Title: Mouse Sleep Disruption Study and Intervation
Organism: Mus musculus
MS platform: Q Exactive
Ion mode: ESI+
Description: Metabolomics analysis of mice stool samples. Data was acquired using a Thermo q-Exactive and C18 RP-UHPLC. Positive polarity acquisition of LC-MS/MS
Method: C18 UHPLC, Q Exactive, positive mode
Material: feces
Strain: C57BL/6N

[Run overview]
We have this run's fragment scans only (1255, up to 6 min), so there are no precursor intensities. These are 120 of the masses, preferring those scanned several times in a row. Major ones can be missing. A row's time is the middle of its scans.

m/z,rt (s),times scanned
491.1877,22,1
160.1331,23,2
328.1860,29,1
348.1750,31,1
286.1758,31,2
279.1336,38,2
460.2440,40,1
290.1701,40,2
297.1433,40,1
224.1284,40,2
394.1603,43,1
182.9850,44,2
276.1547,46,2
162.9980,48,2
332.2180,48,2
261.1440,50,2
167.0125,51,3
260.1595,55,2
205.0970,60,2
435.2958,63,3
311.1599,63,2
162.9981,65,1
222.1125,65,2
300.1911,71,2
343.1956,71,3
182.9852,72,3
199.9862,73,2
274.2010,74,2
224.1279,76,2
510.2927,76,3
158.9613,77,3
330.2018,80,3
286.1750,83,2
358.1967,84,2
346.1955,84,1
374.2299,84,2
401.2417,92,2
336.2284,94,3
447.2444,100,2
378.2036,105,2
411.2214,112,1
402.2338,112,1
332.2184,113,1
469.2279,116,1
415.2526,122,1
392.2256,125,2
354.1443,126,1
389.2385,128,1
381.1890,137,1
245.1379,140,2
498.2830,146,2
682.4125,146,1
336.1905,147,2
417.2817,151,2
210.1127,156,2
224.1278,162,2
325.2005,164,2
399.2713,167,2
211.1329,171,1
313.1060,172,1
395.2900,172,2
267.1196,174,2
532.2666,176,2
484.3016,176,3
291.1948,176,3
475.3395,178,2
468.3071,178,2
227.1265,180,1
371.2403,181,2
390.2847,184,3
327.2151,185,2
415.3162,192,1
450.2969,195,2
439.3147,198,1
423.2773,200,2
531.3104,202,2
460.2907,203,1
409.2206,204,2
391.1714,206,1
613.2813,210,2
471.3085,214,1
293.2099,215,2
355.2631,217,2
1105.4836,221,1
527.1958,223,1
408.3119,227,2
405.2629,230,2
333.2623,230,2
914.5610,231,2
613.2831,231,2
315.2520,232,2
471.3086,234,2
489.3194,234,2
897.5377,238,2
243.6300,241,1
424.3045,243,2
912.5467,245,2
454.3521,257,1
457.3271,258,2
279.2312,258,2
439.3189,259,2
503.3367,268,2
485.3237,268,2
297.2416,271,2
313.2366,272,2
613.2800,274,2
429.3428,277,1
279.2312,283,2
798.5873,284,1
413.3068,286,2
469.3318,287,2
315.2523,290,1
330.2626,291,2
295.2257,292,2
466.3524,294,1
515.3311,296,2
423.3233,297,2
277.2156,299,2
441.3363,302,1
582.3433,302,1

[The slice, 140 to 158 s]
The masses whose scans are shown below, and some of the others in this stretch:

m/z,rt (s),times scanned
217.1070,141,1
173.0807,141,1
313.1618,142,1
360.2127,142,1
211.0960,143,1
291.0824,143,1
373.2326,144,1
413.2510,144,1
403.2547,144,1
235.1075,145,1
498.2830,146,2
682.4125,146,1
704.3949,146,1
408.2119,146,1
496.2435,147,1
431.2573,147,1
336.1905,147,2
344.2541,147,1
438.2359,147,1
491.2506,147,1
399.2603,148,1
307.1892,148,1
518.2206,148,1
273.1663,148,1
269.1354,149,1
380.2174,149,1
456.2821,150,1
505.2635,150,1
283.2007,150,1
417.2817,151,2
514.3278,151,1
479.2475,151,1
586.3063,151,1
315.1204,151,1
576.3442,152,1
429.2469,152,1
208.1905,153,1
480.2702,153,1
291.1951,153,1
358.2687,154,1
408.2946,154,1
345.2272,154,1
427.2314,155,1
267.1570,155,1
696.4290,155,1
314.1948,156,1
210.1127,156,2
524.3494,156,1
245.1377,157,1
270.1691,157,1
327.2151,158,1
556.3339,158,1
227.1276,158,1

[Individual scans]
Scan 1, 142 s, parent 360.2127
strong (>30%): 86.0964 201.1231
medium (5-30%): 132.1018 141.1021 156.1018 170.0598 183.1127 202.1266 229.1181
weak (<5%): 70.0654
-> Likely formula C16H29N3O6 ([M+H]+, ion C16H30N3O6+). Likely class: Polypeptides.
Peak formulas, by exact mass:
m/z 229.1181 C10H17N2O4+
m/z 201.1231 C9H17N2O3+
m/z 183.1127 C9H15N2O2+
m/z 170.0598 C11H8NO+
m/z 156.1018 C8H14NO2+
m/z 141.1021 C7H13N2O+
m/z 132.1018 C6H14NO2+
m/z 86.0964 C5H12N+
m/z 70.0654 C4H8N+
Possible structures for C16H29N3O6 [M+H]+ (probability):
Asp-Ile-Ile, CCC(C)C(NC(=O)C(NC(=O)C(N)CC(=O)O)C(C)CC)C(=O)O (0.11)
Asp-Leu-Ile, CCC(C)C(NC(=O)C(CC(C)C)NC(=O)C(N)CC(=O)O)C(=O)O (0.08)
Asp-Leu-Leu, CC(C)CC(NC(=O)C(CC(C)C)NC(=O)C(N)CC(=O)O)C(=O)O (0.07)
Asp-Ile-Leu, CCC(C)C(NC(=O)C(N)CC(=O)O)C(=O)NC(CC(C)C)C(=O)O (0.07)
none of these (0.67)

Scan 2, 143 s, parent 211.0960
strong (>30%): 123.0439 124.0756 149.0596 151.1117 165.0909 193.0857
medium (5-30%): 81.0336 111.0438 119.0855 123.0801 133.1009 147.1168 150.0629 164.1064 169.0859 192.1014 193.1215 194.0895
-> Likely formula C11H14O4 ([M+H]+, ion C11H15O4+).
Peak formulas, by exact mass:
m/z 193.0857 C11H13O3+
m/z 169.0859 C9H13O3+
m/z 165.0909 C10H13O2+
m/z 149.0596 C9H9O2+
m/z 133.1009 C10H13+
m/z 123.0801 C8H11O+
m/z 123.0439 C7H7O2+
m/z 119.0855 C9H11+
m/z 111.0438 C6H7O2+
m/z 81.0336 C5H5O+
Possible structures for C11H14O4 [M+H]+ (probability):
O=C(O)CCCCc1cc(O)cc(O)c1 (0.27)
5-34DiHydroxyPhenylValeric acid, O=C(O)CCCCc1ccc(O)c(O)c1 (0.13)
none of these (0.60)

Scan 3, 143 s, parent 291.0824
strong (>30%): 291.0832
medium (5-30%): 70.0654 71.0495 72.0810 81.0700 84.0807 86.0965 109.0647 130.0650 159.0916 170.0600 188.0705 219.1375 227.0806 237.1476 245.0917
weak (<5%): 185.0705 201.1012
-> Low-mass fragments fit 86.0965 C5H12N+, 84.0807 C5H10N+, 81.0700 C6H9+, 72.0810 C4H10N+, 71.0495 C4H7O+, 70.0654 C4H8N+. Possible markers: 86.0965 (leucine or isoleucine immonium), 84.0807 (lysine or pipecolate immonium), 70.0654 (proline immonium).

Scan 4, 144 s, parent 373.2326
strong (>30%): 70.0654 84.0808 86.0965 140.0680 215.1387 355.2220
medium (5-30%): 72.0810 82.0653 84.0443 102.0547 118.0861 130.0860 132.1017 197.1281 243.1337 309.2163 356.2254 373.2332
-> Tentative composition C18H33N2O6+.
Peak formulas, by exact mass:
m/z 373.2332 precursor
m/z 355.2220 C18H31N2O5+
m/z 309.2163 C17H29N2O3+
m/z 243.1337 C11H19N2O4+
m/z 215.1387 C10H19N2O3+
m/z 197.1281 C10H17N2O2+
m/z 132.1017 C6H14NO2+
m/z 130.0860 C6H12NO2+
m/z 118.0861 C5H12NO2+
m/z 102.0547 C4H8NO2+
m/z 86.0965 C5H12N+
m/z 84.0808 C5H10N+
m/z 84.0443 C4H6NO+
m/z 82.0653 C5H8N+
m/z 72.0810 C4H10N+
m/z 70.0654 C4H8N+

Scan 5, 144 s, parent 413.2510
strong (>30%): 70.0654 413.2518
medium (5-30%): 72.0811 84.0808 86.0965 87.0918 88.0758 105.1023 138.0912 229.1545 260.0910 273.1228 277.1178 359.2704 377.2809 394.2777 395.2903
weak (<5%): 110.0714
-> Low-mass fragments fit 105.1023 C4H13N2O+, 88.0758 C4H10NO+, 87.0918 C4H11N2+, 86.0965 C5H12N+, 84.0808 C5H10N+, 72.0811 C4H10N+, 70.0654 C4H8N+. Possible markers: 86.0965 (leucine or isoleucine immonium), 84.0808 (lysine or pipecolate immonium), 70.0654 (proline immonium).

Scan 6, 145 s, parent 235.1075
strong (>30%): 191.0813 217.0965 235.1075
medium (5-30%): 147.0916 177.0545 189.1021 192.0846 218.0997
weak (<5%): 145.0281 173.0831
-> Tentatively 4-(2-hydroxyethyl)-6,7-dimethyl-1H-quinoxaline-2,3-dione, Cc1cc2[nH]c(=O)c(=O)n(CCO)c2cc1C (C12H14N2O3, [M+H]+).
Peak formulas, by exact mass:
m/z 235.1075 precursor
m/z 217.0965 C12H13N2O2+
m/z 191.0813 C10H11N2O2+
m/z 189.1021 C11H13N2O+
m/z 177.0545 C10H9O3+
m/z 147.0916 C9H11N2+
m/z 145.0281 C9H5O2+
Possible structures for C12H14N2O3 [M+H]+ (probability):
4-(2-hydroxyethyl)-6,7-dimethyl-1H-quinoxaline-2,3-dione, Cc1cc2[nH]c(=O)c(=O)n(CCO)c2cc1C (0.60)
6-methyl-4-morpholin-4-yl-1H-furo[3,4-c]pyridin-3-one, Cc1cc2c(c(N3CCOCC3)n1)C(=O)OC2 (0.06)
none of these (0.34)

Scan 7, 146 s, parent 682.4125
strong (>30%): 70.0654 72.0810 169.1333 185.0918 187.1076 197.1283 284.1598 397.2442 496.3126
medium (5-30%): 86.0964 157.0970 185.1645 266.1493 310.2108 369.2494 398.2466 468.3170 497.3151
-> Likely formula C32H55N7O9 ([M+H]+, ion C32H56N7O9+). Likely class: Polypeptides.
Peak formulas, by exact mass:
m/z 496.3126 C24H42N5O6+
m/z 284.1598 C13H22N3O4+
m/z 266.1493 C13H20N3O3+
m/z 197.1283 C10H17N2O2+
m/z 187.1076 C8H15N2O3+
m/z 185.1645 C10H21N2O+
m/z 185.0918 C8H13N2O3+
m/z 169.1333 C9H17N2O+
m/z 157.0970 C7H13N2O2+
m/z 86.0964 C5H12N+
m/z 72.0810 C4H10N+
m/z 70.0654 C4H8N+

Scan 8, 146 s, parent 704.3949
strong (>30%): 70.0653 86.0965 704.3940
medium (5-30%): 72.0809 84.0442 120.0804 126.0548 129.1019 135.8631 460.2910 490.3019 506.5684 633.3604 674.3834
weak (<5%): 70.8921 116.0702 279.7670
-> Elutes with scan 7, and together they fit one molecule, C32H55N7O9, as [M+H]+ there and [M+Na]+ here. The ion is then C32H55N7NaO9+.
Peak formulas, by exact mass:
m/z 704.3940 precursor
m/z 674.3834 C31H53N7NaO8+
m/z 129.1019 C6H13N2O+
m/z 126.0548 C6H8NO2+
m/z 120.0804 C8H10N+
m/z 116.0702 C5H10NO2+
m/z 86.0965 C5H12N+
m/z 84.0442 C4H6NO+
m/z 72.0809 C4H10N+
m/z 70.0653 C4H8N+

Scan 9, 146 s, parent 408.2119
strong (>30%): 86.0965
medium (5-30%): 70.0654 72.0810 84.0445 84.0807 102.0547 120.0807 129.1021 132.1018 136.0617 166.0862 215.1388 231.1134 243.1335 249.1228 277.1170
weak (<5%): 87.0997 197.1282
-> [M+H]+ of C20H29N3O6; a weak lead is Ile-Glu-Phe, CCC(C)C(N)C(=O)NC(CCC(=O)O)C(=O)NC(Cc1ccccc1)C(=O)O or something close to it.
Peak formulas, by exact mass:
m/z 277.1170 C14H17N2O4+
m/z 249.1228 C13H17N2O3+
m/z 243.1335 C11H19N2O4+
m/z 231.1134 C13H15N2O2+
m/z 215.1388 C10H19N2O3+
m/z 197.1282 C10H17N2O2+
m/z 166.0862 C9H12NO2+
m/z 132.1018 C6H14NO2+
m/z 129.1021 C6H13N2O+
m/z 120.0807 C8H10N+
m/z 102.0547 C4H8NO2+
m/z 86.0965 C5H12N+
m/z 84.0807 C5H10N+
m/z 84.0445 C4H6NO+
m/z 72.0810 C4H10N+
m/z 70.0654 C4H8N+
Possible structures for C20H29N3O6 [M+H]+ (probability):
Ile-Glu-Phe, CCC(C)C(N)C(=O)NC(CCC(=O)O)C(=O)NC(Cc1ccccc1)C(=O)O (0.34)
Leu-Glu-Phe, CC(C)CC(N)C(=O)NC(CCC(=O)O)C(=O)NC(Cc1ccccc1)C(=O)O (0.09)
Glu-Ile-Phe, CCC(C)C(NC(=O)C(N)CCC(=O)O)C(=O)NC(Cc1ccccc1)C(=O)O (0.04)
none of these (0.53)

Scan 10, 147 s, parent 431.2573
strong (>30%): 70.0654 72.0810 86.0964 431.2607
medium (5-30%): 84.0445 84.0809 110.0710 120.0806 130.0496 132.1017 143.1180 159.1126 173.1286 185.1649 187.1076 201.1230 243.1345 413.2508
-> Tentative formulas, best first: C21H39N2O5S+ 0.25. Low-mass fragments fit 130.0496 C5H8NO3+, 120.0806 C8H10N+, 86.0964 C5H12N+, 84.0809 C5H10N+, 84.0445 C4H6NO+, 72.0810 C4H10N+, 70.0654 C4H8N+. Possible markers: 86.0964 (leucine or isoleucine immonium), 84.0809 (lysine or pipecolate immonium), 70.0654 (proline immonium).

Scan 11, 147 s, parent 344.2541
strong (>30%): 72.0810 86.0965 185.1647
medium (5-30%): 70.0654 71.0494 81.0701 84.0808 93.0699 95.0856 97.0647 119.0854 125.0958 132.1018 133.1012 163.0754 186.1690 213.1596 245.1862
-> Likely formula C17H33N3O4 ([M+H]+, ion C17H34N3O4+). Likely class: Polypeptides.
Peak formulas, by exact mass:
m/z 245.1862 C12H25N2O3+
m/z 213.1596 C11H21N2O2+
m/z 185.1647 C10H21N2O+
m/z 163.0754 C10H11O2+
m/z 133.1012 C10H13+
m/z 132.1018 C6H14NO2+
m/z 125.0958 C8H13O+
m/z 119.0854 C9H11+
m/z 97.0647 C6H9O+
m/z 95.0856 C7H11+
m/z 93.0699 C7H9+
m/z 86.0965 C5H12N+
m/z 84.0808 C5H10N+
m/z 81.0701 C6H9+
m/z 72.0810 C4H10N+
m/z 71.0494 C4H7O+
m/z 70.0654 C4H8N+
Possible structures for C17H33N3O4 [M+H]+ (probability):
Val-Ile-Ile, CCC(C)C(NC(=O)C(NC(=O)C(N)C(C)C)C(C)CC)C(=O)O (0.06)
Val-Ile-Leu, CCC(C)C(NC(=O)C(N)C(C)C)C(=O)NC(CC(C)C)C(=O)O (0.04)
Val-Leu-Ile, CCC(C)C(NC(=O)C(CC(C)C)NC(=O)C(N)C(C)C)C(=O)O (0.03)
none of these (0.87)

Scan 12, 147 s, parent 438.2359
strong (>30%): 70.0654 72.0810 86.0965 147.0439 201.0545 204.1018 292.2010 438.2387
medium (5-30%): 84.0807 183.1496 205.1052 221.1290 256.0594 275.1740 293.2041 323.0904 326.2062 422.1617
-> [M+H]+ of C25H31N3O4; a weak lead is Dicoumaroyl Spermidine, O=C(C=Cc1ccc(O)cc1)NCCCCNCCCNC(=O)C=Cc1ccc(O)cc1 or something close to it.
Peak formulas, by exact mass:
m/z 438.2387 precursor
m/z 292.2010 C16H26N3O2+
m/z 275.1740 C16H23N2O2+
m/z 256.0594 C14H10NO4+
m/z 221.1290 C12H17N2O2+
m/z 204.1018 C12H14NO2+
m/z 201.0545 C12H9O3+
m/z 183.1496 C10H19N2O+
m/z 147.0439 C9H7O2+
m/z 86.0965 C5H12N+
m/z 84.0807 C5H10N+
m/z 72.0810 C4H10N+
m/z 70.0654 C4H8N+
Possible structures for C25H31N3O4 [M+H]+ (probability):
Dicoumaroyl Spermidine, O=C(C=Cc1ccc(O)cc1)NCCCCNCCCNC(=O)C=Cc1ccc(O)cc1 (0.49)
O=C1CC(c2ccc(O)cc2)NCCCN(C(=O)C=Cc2ccc(O)cc2)CCCCN1 (0.09)
O=C1CC(c2ccc(O)cc2)NCCCCN(C(=O)C=Cc2ccc(O)cc2)CCCN1 (in silico) (0.03)
none of these (0.39)

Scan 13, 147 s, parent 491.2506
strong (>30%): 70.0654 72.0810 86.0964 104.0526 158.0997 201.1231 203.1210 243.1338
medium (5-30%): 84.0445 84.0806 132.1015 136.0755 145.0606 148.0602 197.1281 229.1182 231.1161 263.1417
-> Likely formula C24H34N4O7 ([M+H]+, ion C24H35N4O7+). This scan alone may not settle the call.
Peak formulas, by exact mass:
m/z 243.1338 C11H19N2O4+
m/z 231.1161 C18H15+
m/z 229.1182 C10H17N2O4+
m/z 201.1231 C9H17N2O3+
m/z 197.1281 C10H17N2O2+
m/z 148.0602 C5H10NO4+
m/z 145.0606 C5H9N2O3+
m/z 136.0755 C8H10NO+
m/z 132.1015 C6H14NO2+
m/z 86.0964 C5H12N+
m/z 84.0806 C5H10N+
m/z 84.0445 C4H6NO+
m/z 72.0810 C4H10N+
m/z 70.0654 C4H8N+

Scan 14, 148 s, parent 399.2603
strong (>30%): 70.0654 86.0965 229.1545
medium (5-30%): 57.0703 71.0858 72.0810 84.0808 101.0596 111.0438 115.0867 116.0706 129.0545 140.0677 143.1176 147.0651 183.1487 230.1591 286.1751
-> [M+H]+ of C19H34N4O5; a weak lead is CCC(C)C(NC(=O)C1CCCN1C(=O)C(NC(=O)C(C)N)C(C)C)C(=O)O or something close to it.
Peak formulas, by exact mass:
m/z 286.1751 C13H24N3O4+
m/z 229.1545 C11H21N2O3+
m/z 183.1487 C10H19N2O+
m/z 147.0651 C6H11O4+
m/z 143.1176 C7H15N2O+
m/z 129.0545 C6H9O3+
m/z 116.0706 C5H10NO2+
m/z 115.0867 C5H11N2O+
m/z 111.0438 C6H7O2+
m/z 101.0596 C5H9O2+
m/z 86.0965 C5H12N+
m/z 84.0808 C5H10N+
m/z 72.0810 C4H10N+
m/z 71.0858 C5H11+
m/z 70.0654 C4H8N+
m/z 57.0703 C4H9+
Possible structures for C19H34N4O5 [M+H]+ (probability):
CCC(C)C(NC(=O)C1CCCN1C(=O)C(NC(=O)C(C)N)C(C)C)C(=O)O (0.36)
CC(C)CC(NC(=O)C1CCCN1C(=O)C(NC(=O)C(C)N)C(C)C)C(=O)O (in silico) (0.03)
none of these (0.61)

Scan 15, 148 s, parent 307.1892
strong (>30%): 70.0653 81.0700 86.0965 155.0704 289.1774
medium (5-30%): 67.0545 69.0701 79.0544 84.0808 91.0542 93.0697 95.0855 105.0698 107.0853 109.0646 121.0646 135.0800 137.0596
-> Low-mass fragments fit 155.0704 C8H11O3+, 107.0853 C8H11+, 105.0698 C8H9+, 95.0855 C7H11+, 93.0697 C7H9+, 91.0542 C7H7+, 86.0965 C5H12N+, 84.0808 C5H10N+, 81.0700 C6H9+, 79.0544 C6H7+, 70.0653 C4H8N+, 69.0701 C5H9+, 67.0545 C5H7+. Possible markers: 91.0542 (benzyl or tropylium), 86.0965 (leucine or isoleucine immonium), 84.0808 (lysine or pipecolate immonium).

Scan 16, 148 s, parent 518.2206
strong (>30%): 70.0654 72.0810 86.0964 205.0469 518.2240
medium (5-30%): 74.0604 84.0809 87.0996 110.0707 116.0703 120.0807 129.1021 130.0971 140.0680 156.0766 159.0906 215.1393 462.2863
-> Tentative composition C22H33N5NaO8+. This ion alone may not settle the call.
Peak formulas, by exact mass:
m/z 518.2240 precursor
m/z 205.0469 C9H10NaO4+
m/z 159.0906 C10H11N2+
m/z 156.0766 C6H10N3O2+
m/z 140.0680 C5H11NNaO2+
m/z 130.0971 C5H12N3O+
m/z 129.1021 C6H13N2O+
m/z 120.0807 C8H10N+
m/z 116.0703 C5H10NO2+
m/z 110.0707 C5H8N3+
m/z 86.0964 C5H12N+
m/z 84.0809 C5H10N+
m/z 74.0604 C3H8NO+
m/z 72.0810 C4H10N+
m/z 70.0654 C4H8N+

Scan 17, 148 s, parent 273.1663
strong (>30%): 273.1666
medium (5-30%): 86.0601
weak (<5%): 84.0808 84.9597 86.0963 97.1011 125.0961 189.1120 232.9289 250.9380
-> Reads as inorganic or metal-containing ion. This scan alone may not settle the call.

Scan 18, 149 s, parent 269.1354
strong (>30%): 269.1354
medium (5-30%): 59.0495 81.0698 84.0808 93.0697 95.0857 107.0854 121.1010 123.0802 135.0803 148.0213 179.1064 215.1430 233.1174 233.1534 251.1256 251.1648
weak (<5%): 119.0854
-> Neutral losses: H2O to 251.1256. Low-mass fragments fit 119.0854 C9H11+, 107.0854 C8H11+, 95.0857 C7H11+, 93.0697 C7H9+, 84.0808 C5H10N+, 81.0698 C6H9+, 59.0495 C3H7O+. Possible markers: 84.0808 (lysine or pipecolate immonium).

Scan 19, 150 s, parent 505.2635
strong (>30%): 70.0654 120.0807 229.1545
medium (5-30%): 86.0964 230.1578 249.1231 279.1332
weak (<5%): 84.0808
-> Likely formula C25H36N4O7 ([M+H]+, ion C25H37N4O7+).
Peak formulas, by exact mass:
m/z 279.1332 C14H19N2O4+
m/z 249.1231 C13H17N2O3+
m/z 229.1545 C11H21N2O3+
m/z 120.0807 C8H10N+
m/z 86.0964 C5H12N+
m/z 84.0808 C5H10N+
m/z 70.0654 C4H8N+

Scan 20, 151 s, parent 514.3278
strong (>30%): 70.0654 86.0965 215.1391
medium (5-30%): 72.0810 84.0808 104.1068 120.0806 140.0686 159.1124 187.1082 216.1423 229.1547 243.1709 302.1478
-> Tentative formulas, best first: C29H44N3O5+ 0.09. Low-mass fragments fit 120.0806 C8H10N+, 104.1068 C5H14NO+, 86.0965 C5H12N+, 84.0808 C5H10N+, 72.0810 C4H10N+, 70.0654 C4H8N+. Possible markers: 86.0965 (leucine or isoleucine immonium), 70.0654 (proline immonium).

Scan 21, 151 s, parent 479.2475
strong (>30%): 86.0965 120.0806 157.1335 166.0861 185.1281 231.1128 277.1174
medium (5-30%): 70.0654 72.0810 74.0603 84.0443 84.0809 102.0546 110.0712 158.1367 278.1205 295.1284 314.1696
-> Likely formula C23H34N4O7 ([M+H]+, ion C23H35N4O7+).
Peak formulas, by exact mass:
m/z 314.1696 C14H24N3O5+
m/z 295.1284 C14H19N2O5+
m/z 277.1174 C14H17N2O4+
m/z 231.1128 C13H15N2O2+
m/z 185.1281 C9H17N2O2+
m/z 166.0861 C9H12NO2+
m/z 157.1335 C8H17N2O+
m/z 120.0806 C8H10N+
m/z 110.0712 C5H8N3+
m/z 102.0546 C4H8NO2+
m/z 86.0965 C5H12N+
m/z 84.0809 C5H10N+
m/z 84.0443 C4H6NO+
m/z 74.0603 C3H8NO+
m/z 72.0810 C4H10N+
m/z 70.0654 C4H8N+

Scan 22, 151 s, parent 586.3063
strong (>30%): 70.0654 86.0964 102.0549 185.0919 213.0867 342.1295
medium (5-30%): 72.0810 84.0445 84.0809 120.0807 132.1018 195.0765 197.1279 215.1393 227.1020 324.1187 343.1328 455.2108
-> [M+H]+ of C26H43N5O10; a weak lead is CCC(C)C(NC(=O)C(CC(=O)O)NC(=O)C(NC(=O)C1CCCN1C(=O)C(N)CCC(=O)O)C(C)CC)C(=O)O or something close to it. Likely class: Polypeptides.
Peak formulas, by exact mass:
m/z 455.2108 C20H31N4O8+
m/z 342.1295 C14H20N3O7+
m/z 324.1187 C14H18N3O6+
m/z 227.1020 C10H15N2O4+
m/z 215.1393 C10H19N2O3+
m/z 213.0867 C9H13N2O4+
m/z 197.1279 C10H17N2O2+
m/z 195.0765 C9H11N2O3+
m/z 185.0919 C8H13N2O3+
m/z 132.1018 C6H14NO2+
m/z 120.0807 C8H10N+
m/z 102.0549 C4H8NO2+
m/z 86.0964 C5H12N+
m/z 84.0809 C5H10N+
m/z 84.0445 C4H6NO+
m/z 72.0810 C4H10N+
m/z 70.0654 C4H8N+

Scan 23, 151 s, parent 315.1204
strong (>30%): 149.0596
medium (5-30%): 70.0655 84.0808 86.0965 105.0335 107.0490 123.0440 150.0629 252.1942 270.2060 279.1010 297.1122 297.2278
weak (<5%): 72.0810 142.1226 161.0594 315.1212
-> Low-mass fragments fit 86.0965 C5H12N+, 84.0808 C5H10N+, 70.0655 C4H8N+.

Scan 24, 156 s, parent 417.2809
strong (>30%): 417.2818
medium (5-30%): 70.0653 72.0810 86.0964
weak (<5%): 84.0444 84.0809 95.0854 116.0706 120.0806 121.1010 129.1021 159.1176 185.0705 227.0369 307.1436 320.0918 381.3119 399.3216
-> Low-mass fragments fit 159.1176 C12H15+, 120.0806 C8H10N+, 116.0706 C5H10NO2+, 95.0854 C7H11+, 86.0964 C5H12N+, 84.0809 C5H10N+, 84.0444 C4H6NO+, 72.0810 C4H10N+, 70.0653 C4H8N+. Possible markers: 120.0806 (phenylalanine immonium), 86.0964 (leucine or isoleucine immonium), 84.0809 (lysine or pipecolate immonium).

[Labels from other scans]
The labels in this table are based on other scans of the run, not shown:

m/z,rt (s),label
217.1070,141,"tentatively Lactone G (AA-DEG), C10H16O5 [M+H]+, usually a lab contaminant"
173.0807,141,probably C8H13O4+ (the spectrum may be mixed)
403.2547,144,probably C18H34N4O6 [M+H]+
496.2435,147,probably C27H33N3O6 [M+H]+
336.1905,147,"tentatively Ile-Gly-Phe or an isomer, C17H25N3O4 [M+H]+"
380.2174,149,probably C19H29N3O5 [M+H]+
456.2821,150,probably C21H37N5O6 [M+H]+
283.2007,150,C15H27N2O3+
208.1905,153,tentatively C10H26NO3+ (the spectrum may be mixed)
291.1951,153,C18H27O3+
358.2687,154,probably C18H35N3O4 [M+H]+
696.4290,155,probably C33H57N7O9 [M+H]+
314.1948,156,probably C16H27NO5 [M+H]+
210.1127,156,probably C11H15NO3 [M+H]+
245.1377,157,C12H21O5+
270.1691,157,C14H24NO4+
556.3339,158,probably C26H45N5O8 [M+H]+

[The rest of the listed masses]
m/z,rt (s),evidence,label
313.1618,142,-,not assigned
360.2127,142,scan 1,probably C16H29N3O6 [M+H]+
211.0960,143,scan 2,probably C11H14O4 [M+H]+
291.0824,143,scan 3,not assigned
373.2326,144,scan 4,tentatively C18H33N2O6+
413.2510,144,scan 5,not assigned
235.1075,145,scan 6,"tentatively 4-(2-hydroxyethyl)-6,7-dimethyl-1H-quinoxaline-2,3-dione, C12H14N2O3 [M+H]+"
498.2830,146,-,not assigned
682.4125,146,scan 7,probably C32H55N7O9 [M+H]+
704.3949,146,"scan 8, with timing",probably [M+Na]+ of the molecule that gives 682.4125 (C32H55N7O9)
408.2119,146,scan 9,"tentatively Ile-Glu-Phe or an isomer, C20H29N3O6 [M+H]+"
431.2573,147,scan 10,not assigned
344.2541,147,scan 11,probably C17H33N3O4 [M+H]+
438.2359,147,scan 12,"tentatively Dicoumaroyl Spermidine or an isomer, C25H31N3O4 [M+H]+"
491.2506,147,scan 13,probably C24H34N4O7 [M+H]+
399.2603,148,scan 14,"tentatively CCC(C)C(NC(=O)C1CCCN1C(=O)C(NC(=O)C(C)N)C(C)C)C(=O)O or an isomer, C19H34N4O5 [M+H]+"
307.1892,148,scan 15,not assigned
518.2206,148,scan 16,tentatively C22H33N5NaO8+
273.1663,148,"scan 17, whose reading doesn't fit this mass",not assigned
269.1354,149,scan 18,not assigned
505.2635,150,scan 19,probably C25H36N4O7 [M+H]+
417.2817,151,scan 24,not assigned
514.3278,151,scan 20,not assigned
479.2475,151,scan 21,probably C23H34N4O7 [M+H]+
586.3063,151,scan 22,"tentatively CCC(C)C(NC(=O)C(CC(=O)O)NC(=O)C(NC(=O)C1CCCN1C(=O)C(N)CCC(=O)O)C(C)CC)C(=O)O or an isomer, C26H43N5O10 [M+H]+"
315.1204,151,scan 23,not assigned
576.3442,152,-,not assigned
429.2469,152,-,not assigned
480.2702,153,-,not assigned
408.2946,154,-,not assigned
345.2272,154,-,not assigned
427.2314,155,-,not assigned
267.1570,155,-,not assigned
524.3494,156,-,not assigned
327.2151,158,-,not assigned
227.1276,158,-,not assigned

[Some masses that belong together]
- At 146 s, 2 masses probably come from one molecule, C32H55N7O9: 682.4125 [M+H]+ and 704.3949 [M+Na]+.